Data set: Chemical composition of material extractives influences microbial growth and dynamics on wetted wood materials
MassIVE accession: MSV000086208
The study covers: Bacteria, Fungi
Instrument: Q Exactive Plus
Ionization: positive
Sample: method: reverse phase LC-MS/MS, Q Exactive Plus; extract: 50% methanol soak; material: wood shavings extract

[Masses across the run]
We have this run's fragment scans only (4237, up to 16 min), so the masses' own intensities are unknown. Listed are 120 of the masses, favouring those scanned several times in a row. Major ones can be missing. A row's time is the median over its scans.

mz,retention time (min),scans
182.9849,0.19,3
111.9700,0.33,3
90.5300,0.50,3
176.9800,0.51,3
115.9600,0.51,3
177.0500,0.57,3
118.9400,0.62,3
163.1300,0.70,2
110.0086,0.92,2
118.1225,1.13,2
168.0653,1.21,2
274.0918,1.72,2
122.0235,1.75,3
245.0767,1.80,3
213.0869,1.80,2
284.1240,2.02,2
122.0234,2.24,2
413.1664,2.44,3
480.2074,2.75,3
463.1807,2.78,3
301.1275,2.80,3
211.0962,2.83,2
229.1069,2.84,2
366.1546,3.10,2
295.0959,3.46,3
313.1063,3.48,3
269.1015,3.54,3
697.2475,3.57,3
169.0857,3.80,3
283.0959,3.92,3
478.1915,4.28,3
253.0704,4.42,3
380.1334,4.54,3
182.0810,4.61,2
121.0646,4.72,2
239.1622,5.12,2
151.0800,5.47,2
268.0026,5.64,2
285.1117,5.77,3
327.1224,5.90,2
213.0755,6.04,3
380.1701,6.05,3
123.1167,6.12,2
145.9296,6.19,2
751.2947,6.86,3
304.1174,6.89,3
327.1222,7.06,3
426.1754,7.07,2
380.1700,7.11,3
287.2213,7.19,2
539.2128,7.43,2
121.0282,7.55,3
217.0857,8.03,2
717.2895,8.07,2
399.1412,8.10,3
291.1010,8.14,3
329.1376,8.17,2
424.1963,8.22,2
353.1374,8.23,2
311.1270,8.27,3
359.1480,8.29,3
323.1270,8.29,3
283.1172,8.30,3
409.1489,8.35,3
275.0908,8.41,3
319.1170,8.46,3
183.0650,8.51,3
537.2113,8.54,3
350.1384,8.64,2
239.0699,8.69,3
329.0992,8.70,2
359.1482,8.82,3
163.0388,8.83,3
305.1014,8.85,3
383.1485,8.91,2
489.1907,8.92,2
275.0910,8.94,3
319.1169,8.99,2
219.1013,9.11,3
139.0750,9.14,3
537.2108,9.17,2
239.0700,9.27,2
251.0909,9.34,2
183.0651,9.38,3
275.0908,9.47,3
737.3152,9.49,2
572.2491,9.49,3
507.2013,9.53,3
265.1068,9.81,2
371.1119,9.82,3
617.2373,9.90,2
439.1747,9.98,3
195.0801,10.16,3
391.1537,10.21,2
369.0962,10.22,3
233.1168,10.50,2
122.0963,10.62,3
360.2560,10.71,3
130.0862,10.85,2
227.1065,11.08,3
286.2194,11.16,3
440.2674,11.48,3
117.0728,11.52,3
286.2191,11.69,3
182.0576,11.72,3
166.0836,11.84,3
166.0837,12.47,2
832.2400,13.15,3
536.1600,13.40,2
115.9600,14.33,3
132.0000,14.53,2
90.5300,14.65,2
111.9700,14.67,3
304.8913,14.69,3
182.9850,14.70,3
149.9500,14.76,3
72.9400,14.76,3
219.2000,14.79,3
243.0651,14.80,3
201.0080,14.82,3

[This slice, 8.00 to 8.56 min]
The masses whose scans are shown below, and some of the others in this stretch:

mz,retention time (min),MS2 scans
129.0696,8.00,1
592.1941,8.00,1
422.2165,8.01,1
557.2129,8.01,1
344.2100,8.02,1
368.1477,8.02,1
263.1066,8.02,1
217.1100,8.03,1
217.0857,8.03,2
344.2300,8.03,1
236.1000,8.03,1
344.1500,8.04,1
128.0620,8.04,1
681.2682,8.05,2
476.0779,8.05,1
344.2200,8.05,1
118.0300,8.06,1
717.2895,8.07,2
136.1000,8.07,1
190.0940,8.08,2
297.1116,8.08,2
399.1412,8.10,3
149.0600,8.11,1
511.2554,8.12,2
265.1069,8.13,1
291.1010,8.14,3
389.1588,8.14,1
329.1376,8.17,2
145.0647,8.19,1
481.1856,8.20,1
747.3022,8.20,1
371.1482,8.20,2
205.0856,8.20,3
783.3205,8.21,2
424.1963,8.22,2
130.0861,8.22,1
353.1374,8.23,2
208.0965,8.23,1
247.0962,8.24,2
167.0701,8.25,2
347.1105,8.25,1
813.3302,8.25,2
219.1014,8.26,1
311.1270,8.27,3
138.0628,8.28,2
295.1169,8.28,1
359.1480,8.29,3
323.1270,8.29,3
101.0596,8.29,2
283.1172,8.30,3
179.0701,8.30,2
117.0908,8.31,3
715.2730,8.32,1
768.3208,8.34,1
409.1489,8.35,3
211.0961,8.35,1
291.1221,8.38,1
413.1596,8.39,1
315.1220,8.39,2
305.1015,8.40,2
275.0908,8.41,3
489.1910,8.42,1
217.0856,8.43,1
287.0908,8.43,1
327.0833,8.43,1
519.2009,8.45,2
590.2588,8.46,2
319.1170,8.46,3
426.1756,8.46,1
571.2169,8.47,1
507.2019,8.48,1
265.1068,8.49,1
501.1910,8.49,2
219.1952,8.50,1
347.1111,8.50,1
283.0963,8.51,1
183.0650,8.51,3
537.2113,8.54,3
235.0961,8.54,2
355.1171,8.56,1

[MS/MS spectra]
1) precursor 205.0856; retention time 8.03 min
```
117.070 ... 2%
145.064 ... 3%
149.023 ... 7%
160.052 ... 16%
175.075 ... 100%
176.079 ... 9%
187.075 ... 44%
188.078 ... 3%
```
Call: The ion is C12H13O3+.
Peak assignments: 187.075 = C12H11O2+; 175.075 = C11H11O2+; 149.023 = C8H5O3+

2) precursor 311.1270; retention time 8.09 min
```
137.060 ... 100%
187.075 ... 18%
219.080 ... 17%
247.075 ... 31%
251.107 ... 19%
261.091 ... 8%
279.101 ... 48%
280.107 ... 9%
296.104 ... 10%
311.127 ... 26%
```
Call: The ion is C19H19O4+.
Peak assignments: 311.127 = C19H19O4+ (precursor); 279.101 = C18H15O3+; 261.091 = C18H13O2+; 251.107 = C17H15O2+; 247.075 = C17H11O2+; 219.080 = C16H11O+; 187.075 = C12H11O2+; 137.060 = C8H9O2+

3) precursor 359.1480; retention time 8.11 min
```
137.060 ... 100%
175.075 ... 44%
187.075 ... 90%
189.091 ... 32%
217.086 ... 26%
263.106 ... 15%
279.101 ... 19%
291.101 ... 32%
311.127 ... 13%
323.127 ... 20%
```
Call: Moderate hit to pinoresinol, COc1cc(C2OCC3C(c4ccc(O)c(OC)c4)OCC23)ccc1O; C20H22O6 as [M+H]+. The formula is firmer than the structure. Class: Lignans, neolignans and related compounds / Furanoid lignans.
Peak assignments: 323.127 = C20H19O4+; 311.127 = C19H19O4+; 291.101 = C19H15O3+; 279.101 = C18H15O3+; 263.106 = C18H15O2+; 217.086 = C13H13O3+; 189.091 = C12H13O2+; 187.075 = C12H11O2+; 175.075 = C11H11O2+; 137.060 = C8H9O2+

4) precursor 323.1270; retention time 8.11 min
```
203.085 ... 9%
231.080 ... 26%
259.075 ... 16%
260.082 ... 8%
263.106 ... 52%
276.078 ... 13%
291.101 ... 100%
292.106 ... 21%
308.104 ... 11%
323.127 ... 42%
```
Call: Appears at about the same time as scan 3, and the two masses fit one molecule, C20H22O6, as [M+H]+ there and [M+H-2H2O]+ here. So this ion is probably C20H19O4+.
Peak assignments: 323.127 = C20H19O4+ (precursor); 291.101 = C19H15O3+; 263.106 = C18H15O2+; 259.075 = C18H11O2+; 231.080 = C17H11O+; 203.085 = C16H11+

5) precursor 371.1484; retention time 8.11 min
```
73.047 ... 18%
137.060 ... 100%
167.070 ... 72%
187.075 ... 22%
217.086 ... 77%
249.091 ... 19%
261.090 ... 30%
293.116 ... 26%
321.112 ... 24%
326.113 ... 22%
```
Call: The ion is C21H23O6+.
Peak assignments: 321.112 = C20H17O4+; 293.116 = C19H17O3+; 261.090 = C18H13O2+; 249.091 = C17H13O2+; 217.086 = C13H13O3+; 187.075 = C12H11O2+; 167.070 = C9H11O3+; 137.060 = C8H9O2+

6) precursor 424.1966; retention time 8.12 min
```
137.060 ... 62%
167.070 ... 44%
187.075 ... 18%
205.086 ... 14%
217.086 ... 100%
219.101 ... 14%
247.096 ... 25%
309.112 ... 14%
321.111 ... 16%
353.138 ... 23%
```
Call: C21H30NO8+; most likely C21H26O8 as [M+NH4]+. No structure assigned.
Peak assignments: 353.138 = C21H21O5+; 321.111 = C20H17O4+; 309.112 = C19H17O4+; 247.096 = C14H15O4+; 219.101 = C13H15O3+; 217.086 = C13H13O3+; 205.086 = C12H13O3+; 187.075 = C12H11O2+; 167.070 = C9H11O3+; 137.060 = C8H9O2+

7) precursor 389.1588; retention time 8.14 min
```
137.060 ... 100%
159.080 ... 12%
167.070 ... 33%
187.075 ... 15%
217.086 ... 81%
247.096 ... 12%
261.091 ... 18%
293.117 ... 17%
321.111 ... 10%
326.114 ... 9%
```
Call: Appears at about the same time as scan 6, and the two masses fit one molecule, C21H26O8, as [M+NH4]+ there and [M+H-H2O]+ here. From this scan alone: Likely Medioresil, COc1cc(C2OCC3C(c4cc(OC)c(O)c(OC)c4)OCC23)ccc1O (C21H24O7, [M+H]+).
Chance of each structure for C21H24O7 [M+H]+: Medioresil, COc1cc(C2OCC3C(c4cc(OC)c(O)c(OC)c4)OCC23)ccc1O (73%); COc1cc(C2CCC3C(c4ccc(O)c(OC)c4)OC(O)(O)C23)ccc1O (5%); COc1cc(C2OCC3C(c4cc(O)c(OC)c(OC)c4)OCC23)ccc1O (5%); not listed (17%)
Peak assignments: 321.111 = C20H17O4+; 293.117 = C19H17O3+; 261.091 = C18H13O2+; 247.096 = C14H15O4+; 217.086 = C13H13O3+; 187.075 = C12H11O2+; 167.070 = C9H11O3+; 159.080 = C11H11O+; 137.060 = C8H9O2+

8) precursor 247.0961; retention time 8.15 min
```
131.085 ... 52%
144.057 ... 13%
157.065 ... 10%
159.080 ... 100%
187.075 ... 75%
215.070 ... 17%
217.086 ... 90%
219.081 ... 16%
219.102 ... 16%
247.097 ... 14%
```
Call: Tentative composition C14H15O4+. This ion alone may not settle the call.
Peak assignments: 247.097 = C14H15O4+ (precursor); 219.102 = C13H15O3+; 217.086 = C13H13O3+; 215.070 = C13H11O3+; 187.075 = C12H11O2+; 159.080 = C11H11O+; 157.065 = C11H9O+; 131.085 = C10H11+

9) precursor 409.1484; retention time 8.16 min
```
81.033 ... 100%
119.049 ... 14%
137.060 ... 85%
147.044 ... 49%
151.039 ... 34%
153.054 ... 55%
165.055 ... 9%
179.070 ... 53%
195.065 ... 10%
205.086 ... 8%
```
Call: C20H25O9+; most likely C20H24O9 as [M+H]+. No structure assigned.
Peak assignments: 205.086 = C12H13O3+; 195.065 = C10H11O4+; 179.070 = C10H11O3+; 165.055 = C9H9O3+; 153.054 = C8H9O3+; 151.039 = C8H7O3+; 147.044 = C9H7O2+; 137.060 = C8H9O2+; 119.049 = C8H7O+; 81.033 = C5H5O+

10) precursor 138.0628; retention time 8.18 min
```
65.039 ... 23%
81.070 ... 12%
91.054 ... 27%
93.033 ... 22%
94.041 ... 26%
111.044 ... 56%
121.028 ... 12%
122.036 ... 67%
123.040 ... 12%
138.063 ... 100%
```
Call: Tentative composition C8H9O2+. What was isolated is the M+1 isotope of that ion.

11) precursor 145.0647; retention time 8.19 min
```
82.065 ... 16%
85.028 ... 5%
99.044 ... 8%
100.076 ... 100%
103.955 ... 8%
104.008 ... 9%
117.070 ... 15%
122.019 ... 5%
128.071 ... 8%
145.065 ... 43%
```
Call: The ion is C10H9O+. This scan alone may not settle the call. Much of the strong signal is not assigned to this ion.

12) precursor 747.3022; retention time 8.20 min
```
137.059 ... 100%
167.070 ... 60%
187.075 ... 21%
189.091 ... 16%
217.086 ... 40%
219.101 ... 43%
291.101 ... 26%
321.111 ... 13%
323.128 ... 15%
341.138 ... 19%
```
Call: Formula candidates: C41H47O13+, score 0.13; C29H51N2O20+, score 0.08. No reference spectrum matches.

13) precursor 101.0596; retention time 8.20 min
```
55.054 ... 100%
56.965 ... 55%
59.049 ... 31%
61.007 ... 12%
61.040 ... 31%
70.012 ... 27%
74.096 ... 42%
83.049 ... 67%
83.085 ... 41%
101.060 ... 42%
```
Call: C5H9O2+; most likely C5H8O2 as [M+H]+. No structure assigned.

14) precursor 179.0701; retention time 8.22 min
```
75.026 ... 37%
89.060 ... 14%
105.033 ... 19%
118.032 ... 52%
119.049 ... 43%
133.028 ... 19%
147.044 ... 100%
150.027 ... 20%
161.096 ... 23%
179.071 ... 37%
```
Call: C10H11O3+; most likely C10H10O3 as [M+H]+. No structure assigned.
Peak assignments: 179.071 = C10H11O3+ (precursor); 147.044 = C9H7O2+; 133.028 = C8H5O2+; 119.049 = C8H7O+; 105.033 = C7H5O+

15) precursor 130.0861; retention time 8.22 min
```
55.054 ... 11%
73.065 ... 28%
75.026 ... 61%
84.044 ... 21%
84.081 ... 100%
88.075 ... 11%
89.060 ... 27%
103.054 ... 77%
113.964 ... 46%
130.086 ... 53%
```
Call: C6H12NO2+; most likely C6H11NO2 as [M+H]+. No structure assigned.
Chance of each structure for C6H11NO2 [M+H]+: Pipecolic acid, O=C(O)C1CCCCN1 (11%); cycloleucine, NC1(C(=O)O)CCCC1 (4%); not listed (85%)
Peak assignments: 130.086 = C6H12NO2+ (precursor); 89.060 = C4H9O2+; 88.075 = C4H10NO+; 84.081 = C5H10N+; 84.044 = C4H6NO+; 73.065 = C4H9O+; 55.054 = C4H7+

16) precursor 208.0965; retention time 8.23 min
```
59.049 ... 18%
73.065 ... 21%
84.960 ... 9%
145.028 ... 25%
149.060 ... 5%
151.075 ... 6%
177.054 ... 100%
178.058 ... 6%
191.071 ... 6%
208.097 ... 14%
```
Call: The ion is C11H14NO3+. Likely class: Cinnamic acids and derivatives.
Peak assignments: 208.097 = C11H14NO3+ (precursor); 191.071 = C11H11O3+; 177.054 = C10H9O3+; 151.075 = C9H11O2+; 149.060 = C9H9O2+; 145.028 = C9H5O2+; 73.065 = C4H9O+; 59.049 = C3H7O+

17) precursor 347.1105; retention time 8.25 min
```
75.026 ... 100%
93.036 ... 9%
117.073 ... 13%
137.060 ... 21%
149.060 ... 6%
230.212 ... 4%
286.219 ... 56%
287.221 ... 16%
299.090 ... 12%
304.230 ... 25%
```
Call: The ion is C18H19O7+. This scan alone may not settle the call. Much of the strong signal is not assigned to this ion.

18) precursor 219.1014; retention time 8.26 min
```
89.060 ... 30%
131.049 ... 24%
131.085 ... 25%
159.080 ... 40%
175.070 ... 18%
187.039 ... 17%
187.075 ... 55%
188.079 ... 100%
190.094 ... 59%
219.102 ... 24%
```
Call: C13H15O3+; most likely C13H14O3 as [M+H]+. No structure assigned.
Peak assignments: 219.102 = C13H15O3+ (precursor); 187.075 = C12H11O2+; 159.080 = C11H11O+; 131.085 = C10H11+; 131.049 = C9H7O+

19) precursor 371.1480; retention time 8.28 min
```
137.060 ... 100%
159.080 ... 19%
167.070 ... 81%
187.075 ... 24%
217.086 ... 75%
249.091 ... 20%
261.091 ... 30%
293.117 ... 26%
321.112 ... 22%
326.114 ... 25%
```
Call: Elutes with scan 7, and together they fit one molecule, C21H24O7, as [M+H]+ there and [M+H-H2O]+ here. [M+H-H2O]+ of C21H24O7; probably Medioresil, COc1cc(C2OCC3C(c4cc(OC)c(O)c(OC)c4)OCC23)ccc1O or a near isomer.
Chance of each structure for C21H24O7 [M+H-H2O]+: Medioresil, COc1cc(C2OCC3C(c4cc(OC)c(O)c(OC)c4)OCC23)ccc1O (36%); not listed (64%)
Peak assignments: 321.112 = C20H17O4+; 293.117 = C19H17O3+; 261.091 = C18H13O2+; 249.091 = C17H13O2+; 217.086 = C13H13O3+; 187.075 = C12H11O2+; 167.070 = C9H11O3+; 159.080 = C11H11O+; 137.060 = C8H9O2+

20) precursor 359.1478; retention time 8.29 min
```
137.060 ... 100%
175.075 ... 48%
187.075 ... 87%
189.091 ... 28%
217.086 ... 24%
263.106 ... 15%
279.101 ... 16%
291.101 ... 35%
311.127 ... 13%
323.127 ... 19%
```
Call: C20H22O6, [M+H]+: pinoresinol or an isomer (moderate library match). COc1cc(C2OCC3C(c4ccc(O)c(OC)c4)OCC23)ccc1O. (Lignans, neolignans and related compounds > Furanoid lignans).
Peak assignments: 323.127 = C20H19O4+; 311.127 = C19H19O4+; 291.101 = C19H15O3+; 279.101 = C18H15O3+; 263.106 = C18H15O2+; 217.086 = C13H13O3+; 189.091 = C12H13O2+; 187.075 = C12H11O2+; 175.075 = C11H11O2+; 137.060 = C8H9O2+

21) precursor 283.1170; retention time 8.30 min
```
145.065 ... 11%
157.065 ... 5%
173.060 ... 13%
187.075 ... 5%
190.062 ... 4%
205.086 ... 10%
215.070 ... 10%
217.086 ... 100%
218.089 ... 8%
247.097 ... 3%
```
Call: C14H19O6+; most likely C14H18O6 as [M+H]+. No structure assigned.
Peak assignments: 217.086 = C13H13O3+; 215.070 = C13H11O3+; 205.086 = C12H13O3+; 187.075 = C12H11O2+; 173.060 = C11H9O2+; 157.065 = C11H9O+; 145.065 = C10H9O+

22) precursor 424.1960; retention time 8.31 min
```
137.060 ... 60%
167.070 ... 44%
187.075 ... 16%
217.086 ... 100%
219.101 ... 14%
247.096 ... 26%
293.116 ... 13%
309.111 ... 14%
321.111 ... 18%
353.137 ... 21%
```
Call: C21H30NO8+; most likely C21H26O8 as [M+NH4]+. No structure assigned.
Peak assignments: 353.137 = C21H21O5+; 321.111 = C20H17O4+; 309.111 = C19H17O4+; 293.116 = C19H17O3+; 247.096 = C14H15O4+; 219.101 = C13H15O3+; 217.086 = C13H13O3+; 187.075 = C12H11O2+; 167.070 = C9H11O3+; 137.060 = C8H9O2+

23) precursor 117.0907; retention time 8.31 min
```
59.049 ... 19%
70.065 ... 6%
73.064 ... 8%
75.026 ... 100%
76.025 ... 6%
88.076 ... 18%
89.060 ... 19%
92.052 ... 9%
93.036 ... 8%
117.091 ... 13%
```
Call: The ion is C6H13O2+. This scan alone may not settle the call. Much of the strong signal is not assigned to this ion.

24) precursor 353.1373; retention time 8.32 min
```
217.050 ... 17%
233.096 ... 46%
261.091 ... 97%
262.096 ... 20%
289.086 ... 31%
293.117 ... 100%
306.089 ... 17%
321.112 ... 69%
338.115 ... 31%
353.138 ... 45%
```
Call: Appears at about the same time as scan 7, and the two masses fit one molecule, C21H24O7, as [M+H]+ there and [M+H-2H2O]+ here. That would make the ion C21H21O5+.
Peak assignments: 353.138 = C21H21O5+ (precursor); 321.112 = C20H17O4+; 293.117 = C19H17O3+; 289.086 = C19H13O3+; 261.091 = C18H13O2+; 233.096 = C17H13O+; 217.050 = C12H9O4+

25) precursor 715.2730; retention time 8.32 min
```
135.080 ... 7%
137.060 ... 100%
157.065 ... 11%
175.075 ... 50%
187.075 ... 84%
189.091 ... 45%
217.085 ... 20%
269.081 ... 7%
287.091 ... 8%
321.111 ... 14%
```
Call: The ion is C40H43O12+.
Peak assignments: 321.111 = C20H17O4+; 287.091 = C16H15O5+; 269.081 = C16H13O4+; 217.085 = C13H13O3+; 189.091 = C12H13O2+; 187.075 = C12H11O2+; 175.075 = C11H11O2+; 157.065 = C11H9O+; 137.060 = C8H9O2+; 135.080 = C9H11O+

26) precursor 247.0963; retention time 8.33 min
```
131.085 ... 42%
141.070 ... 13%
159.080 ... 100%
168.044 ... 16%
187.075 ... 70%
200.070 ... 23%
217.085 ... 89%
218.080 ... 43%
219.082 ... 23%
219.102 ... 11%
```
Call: Comes out with scan 21, and together they fit one molecule, C14H18O6, as [M+H]+ there and [M+H-2H2O]+ here. From this scan alone: Losses from the precursor: CO to 219.102, CH2O to 217.085, C2H4O2 to 187.075. Formula candidates: C14H15O4+, score 0.75. If right, neutral C14H14O4, [M+H]+. Assuming C14H15O4+: peaks explained: 219.102 C13H15O3+, 217.085 C13H13O3+, 187.075 C12H11O2+, 159.080 C11H11O+, 141.070 C11H9+, 131.085 C10H11+. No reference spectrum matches.

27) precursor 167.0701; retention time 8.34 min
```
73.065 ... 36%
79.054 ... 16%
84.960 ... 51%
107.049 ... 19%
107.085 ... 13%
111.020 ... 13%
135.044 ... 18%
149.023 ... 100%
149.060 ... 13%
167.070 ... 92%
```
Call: C9H11O3+; most likely C9H10O3 as [M+H]+. No structure assigned.

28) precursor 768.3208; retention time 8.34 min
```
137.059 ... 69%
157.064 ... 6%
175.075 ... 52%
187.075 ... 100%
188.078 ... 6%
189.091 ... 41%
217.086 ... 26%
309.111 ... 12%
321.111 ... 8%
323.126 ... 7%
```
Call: Tentatively COc1cc(CC2(O)COC(c3cc(OC)c(O)c(-c4cc(CC5(O)COC(c6ccc(O)c(OC)c6)C5CO)cc(OC)c4O)c3)C2CO)ccc1O or a related isomer (C40H46O14, [M+NH4]+).
Peak assignments: 323.126 = C20H19O4+; 321.111 = C20H17O4+; 309.111 = C19H17O4+; 217.086 = C13H13O3+; 189.091 = C12H13O2+; 187.075 = C12H11O2+; 175.075 = C11H11O2+; 157.064 = C11H9O+; 137.059 = C8H9O2+

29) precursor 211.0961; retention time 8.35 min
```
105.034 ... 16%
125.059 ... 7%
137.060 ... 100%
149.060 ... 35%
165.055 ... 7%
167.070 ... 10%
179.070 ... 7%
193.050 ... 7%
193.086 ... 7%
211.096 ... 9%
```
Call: The ion is C11H15O4+.
Peak assignments: 211.096 = C11H15O4+ (precursor); 193.086 = C11H13O3+; 179.070 = C10H11O3+; 167.070 = C9H11O3+; 165.055 = C9H9O3+; 149.060 = C9H9O2+; 137.060 = C8H9O2+; 125.059 = C7H9O2+; 105.034 = C7H5O+

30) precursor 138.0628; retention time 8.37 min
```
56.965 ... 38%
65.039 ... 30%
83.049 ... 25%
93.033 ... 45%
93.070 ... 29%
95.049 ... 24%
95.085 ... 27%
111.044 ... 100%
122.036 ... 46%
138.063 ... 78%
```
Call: No confident formula. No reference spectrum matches.

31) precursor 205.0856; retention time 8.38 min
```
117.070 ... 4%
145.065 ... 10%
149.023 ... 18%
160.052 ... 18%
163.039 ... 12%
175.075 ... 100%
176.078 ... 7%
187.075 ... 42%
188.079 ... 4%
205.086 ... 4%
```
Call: The ion is C12H13O3+. Possibly formed in the source.
Peak assignments: 205.086 = C12H13O3+ (precursor); 187.075 = C12H11O2+; 175.075 = C11H11O2+; 163.039 = C9H7O3+; 149.023 = C8H5O3+; 145.065 = C10H9O+; 117.070 = C9H9+

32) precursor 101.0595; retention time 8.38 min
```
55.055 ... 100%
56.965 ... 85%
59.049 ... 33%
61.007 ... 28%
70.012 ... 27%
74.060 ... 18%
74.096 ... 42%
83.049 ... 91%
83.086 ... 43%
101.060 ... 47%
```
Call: C5H9O2+; most likely C5H8O2 as [M+H]+. No structure assigned.

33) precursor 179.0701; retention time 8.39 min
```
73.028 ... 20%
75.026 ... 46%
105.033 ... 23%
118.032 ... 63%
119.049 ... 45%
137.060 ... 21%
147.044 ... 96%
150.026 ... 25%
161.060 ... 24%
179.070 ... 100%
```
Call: C10H11O3+; most likely C10H10O3 as [M+H]+. No structure assigned.
Peak assignments: 179.070 = C10H11O3+ (precursor); 161.060 = C10H9O2+; 147.044 = C9H7O2+; 137.060 = C8H9O2+; 119.049 = C8H7O+; 105.033 = C7H5O+; 73.028 = C3H5O2+

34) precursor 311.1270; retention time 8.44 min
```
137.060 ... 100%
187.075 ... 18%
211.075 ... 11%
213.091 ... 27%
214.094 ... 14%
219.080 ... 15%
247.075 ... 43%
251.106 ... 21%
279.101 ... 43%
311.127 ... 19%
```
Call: The ion is C19H19O4+.
Peak assignments: 311.127 = C19H19O4+ (precursor); 279.101 = C18H15O3+; 251.106 = C17H15O2+; 247.075 = C17H11O2+; 219.080 = C16H11O+; 213.091 = C14H13O2+; 211.075 = C14H11O2+; 187.075 = C12H11O2+; 137.060 = C8H9O2+

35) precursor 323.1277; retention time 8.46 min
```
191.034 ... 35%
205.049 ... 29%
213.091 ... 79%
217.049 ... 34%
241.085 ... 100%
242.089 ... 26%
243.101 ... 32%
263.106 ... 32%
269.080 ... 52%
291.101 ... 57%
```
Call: This mass peaks at the same time as that of scan 3, and the two masses fit one molecule, C20H22O6, as [M+H]+ there and [M+H-2H2O]+ here. The ion is then C20H19O4+.
Peak assignments: 291.101 = C19H15O3+; 269.080 = C16H13O4+; 263.106 = C18H15O2+; 243.101 = C15H15O3+; 241.085 = C15H13O3+; 217.049 = C12H9O4+; 213.091 = C14H13O2+; 205.049 = C11H9O4+; 191.034 = C10H7O4+

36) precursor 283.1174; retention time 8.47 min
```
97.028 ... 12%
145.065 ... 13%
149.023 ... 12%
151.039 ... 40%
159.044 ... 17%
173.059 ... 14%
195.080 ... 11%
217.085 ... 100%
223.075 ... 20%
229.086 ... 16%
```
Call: Tentative composition C14H19O6+.
Peak assignments: 229.086 = C14H13O3+; 217.085 = C13H13O3+; 173.059 = C11H9O2+; 151.039 = C8H7O3+; 149.023 = C8H5O3+; 145.065 = C10H9O+; 97.028 = C5H5O2+

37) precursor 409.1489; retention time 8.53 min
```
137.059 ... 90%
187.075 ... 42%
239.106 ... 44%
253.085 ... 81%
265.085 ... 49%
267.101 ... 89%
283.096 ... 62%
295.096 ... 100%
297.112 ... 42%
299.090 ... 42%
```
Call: C20H25O9+; most likely C20H24O9 as [M+H]+. No structure assigned.
Peak assignments: 299.090 = C17H15O5+; 297.112 = C18H17O4+; 295.096 = C18H15O4+; 283.096 = C17H15O4+; 267.101 = C17H15O3+; 265.085 = C17H13O3+; 239.106 = C16H15O2+; 187.075 = C12H11O2+; 137.059 = C8H9O2+

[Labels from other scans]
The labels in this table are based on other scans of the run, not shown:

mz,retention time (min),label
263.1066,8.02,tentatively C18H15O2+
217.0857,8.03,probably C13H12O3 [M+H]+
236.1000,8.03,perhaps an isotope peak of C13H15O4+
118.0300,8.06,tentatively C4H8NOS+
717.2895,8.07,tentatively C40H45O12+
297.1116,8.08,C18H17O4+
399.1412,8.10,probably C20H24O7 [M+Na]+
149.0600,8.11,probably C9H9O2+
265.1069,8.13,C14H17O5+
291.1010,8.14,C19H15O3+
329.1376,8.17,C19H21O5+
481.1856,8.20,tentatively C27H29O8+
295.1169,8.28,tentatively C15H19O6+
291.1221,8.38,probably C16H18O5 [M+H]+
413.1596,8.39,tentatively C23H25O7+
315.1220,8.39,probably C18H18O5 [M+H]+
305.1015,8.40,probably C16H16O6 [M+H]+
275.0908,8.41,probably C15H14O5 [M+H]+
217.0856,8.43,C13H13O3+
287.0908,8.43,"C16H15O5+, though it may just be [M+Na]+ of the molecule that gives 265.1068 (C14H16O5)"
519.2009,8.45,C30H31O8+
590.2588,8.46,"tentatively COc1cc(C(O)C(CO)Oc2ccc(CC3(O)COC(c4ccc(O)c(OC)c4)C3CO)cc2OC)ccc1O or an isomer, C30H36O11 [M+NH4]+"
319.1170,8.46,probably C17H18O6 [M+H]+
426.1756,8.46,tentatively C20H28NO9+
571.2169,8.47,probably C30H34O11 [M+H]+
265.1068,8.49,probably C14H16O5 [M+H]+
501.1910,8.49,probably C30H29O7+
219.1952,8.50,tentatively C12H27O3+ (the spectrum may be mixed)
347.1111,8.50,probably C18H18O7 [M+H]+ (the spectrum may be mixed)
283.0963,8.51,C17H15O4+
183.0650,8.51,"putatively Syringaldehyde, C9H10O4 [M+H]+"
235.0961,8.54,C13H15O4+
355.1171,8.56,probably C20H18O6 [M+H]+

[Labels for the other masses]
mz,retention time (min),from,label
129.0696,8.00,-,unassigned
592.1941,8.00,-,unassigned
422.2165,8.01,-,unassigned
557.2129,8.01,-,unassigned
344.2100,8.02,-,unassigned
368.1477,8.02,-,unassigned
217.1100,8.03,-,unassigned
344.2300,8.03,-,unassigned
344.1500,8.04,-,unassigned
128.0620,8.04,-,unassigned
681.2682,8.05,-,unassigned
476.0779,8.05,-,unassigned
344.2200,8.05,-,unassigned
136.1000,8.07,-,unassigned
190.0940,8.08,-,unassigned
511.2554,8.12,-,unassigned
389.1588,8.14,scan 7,"likely Medioresil, C21H24O7 [M+H]+"
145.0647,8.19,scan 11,probably C10H9O+ (the spectrum may be mixed)
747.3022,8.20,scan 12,unassigned
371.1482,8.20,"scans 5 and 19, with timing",probably [M+H-H2O]+ of the molecule that gives 389.1588 (likely Medioresil)
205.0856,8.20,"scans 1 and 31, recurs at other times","C12H13O3+ (perhaps background, or a peak's tail)"
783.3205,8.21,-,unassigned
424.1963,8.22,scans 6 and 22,probably C21H26O8 [M+NH4]+
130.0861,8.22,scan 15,probably C6H11NO2 [M+H]+
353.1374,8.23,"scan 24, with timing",probably [M+H-2H2O]+ of the molecule that gives 389.1588 (likely Medioresil)
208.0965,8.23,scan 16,C11H14NO3+
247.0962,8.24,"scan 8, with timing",probably [M+H-2H2O]+ of the molecule that gives 283.1172 (C14H18O6)
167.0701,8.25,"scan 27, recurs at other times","probably C9H10O3 [M+H]+ (perhaps background, or a peak's tail)"
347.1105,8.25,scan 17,probably C18H19O7+ (the spectrum may be mixed)
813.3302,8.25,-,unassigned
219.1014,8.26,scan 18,probably C13H14O3 [M+H]+
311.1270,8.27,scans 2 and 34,C19H19O4+
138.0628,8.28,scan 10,perhaps an isotope peak of C8H9O2+
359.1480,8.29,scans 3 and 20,"tentatively pinoresinol or an isomer, C20H22O6 [M+H]+"
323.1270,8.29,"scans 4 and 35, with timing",probably [M+H-2H2O]+ of the molecule that gives 359.1480 (tentatively pinoresinol or an isomer)
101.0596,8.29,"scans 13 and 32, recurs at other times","probably C5H8O2 [M+H]+ (perhaps background, or a peak's tail)"
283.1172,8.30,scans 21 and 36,probably C14H18O6 [M+H]+
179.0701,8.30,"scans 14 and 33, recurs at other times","probably C10H10O3 [M+H]+ (perhaps background, or a peak's tail)"
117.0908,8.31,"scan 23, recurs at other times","probably C6H13O2+ (the spectrum may be mixed) (perhaps background, or a peak's tail)"
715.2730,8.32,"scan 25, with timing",probably [M+H-2H2O]+ of the molecule that gives 768.3208 (C40H46O14)
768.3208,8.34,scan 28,"tentatively COc1cc(CC2(O)COC(c3cc(OC)c(O)c(-c4cc(CC5(O)COC(c6ccc(O)c(OC)c6)C5CO)cc(OC)c4O)c3)C2CO)ccc1O or an isomer, C40H46O14 [M+NH4]+"
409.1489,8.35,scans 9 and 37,probably C20H24O9 [M+H]+
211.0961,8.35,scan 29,C11H15O4+
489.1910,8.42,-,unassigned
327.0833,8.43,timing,probably [M+Na]+ of the molecule that gives 305.1015 (C16H16O6)
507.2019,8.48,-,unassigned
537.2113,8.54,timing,probably [M+H-2H2O]+ of the molecule that gives 590.2588 (C30H36O11)

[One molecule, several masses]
- At 8.14 min, 3 masses probably come from one molecule, likely Medioresil (C21H24O7): 389.1588 [M+H]+, 371.1482 [M+H-H2O]+ and 353.1374 [M+H-2H2O]+.
- At 8.29 min, 2 masses probably come from one molecule, tentatively pinoresinol or an isomer (C20H22O6): 359.1480 [M+H]+ and 323.1270 [M+H-2H2O]+.
- At 8.30 min, 2 masses probably come from one molecule, C14H18O6: 283.1172 [M+H]+ and 247.0962 [M+H-2H2O]+.
- At 8.34 min, 2 masses probably come from one molecule, tentatively COc1cc(CC2(O)COC(c3cc(OC)c(O)c(-c4cc(CC5(O)COC(c6ccc(O)c(OC)c6)C5CO)cc(OC)c4O)c3)C2CO)ccc1O or an isomer (C40H46O14): 768.3208 [M+NH4]+ and 715.2730 [M+H-2H2O]+.
- At 8.40 min, 2 masses probably come from one molecule, C16H16O6: 305.1015 [M+H]+ and 327.0833 [M+Na]+.
- At 8.46 min, 2 masses probably come from one molecule, tentatively COc1cc(C(O)C(CO)Oc2ccc(CC3(O)COC(c4ccc(O)c(OC)c4)C3CO)cc2OC)ccc1O or an isomer (C30H36O11): 590.2588 [M+NH4]+ and 537.2113 [M+H-2H2O]+.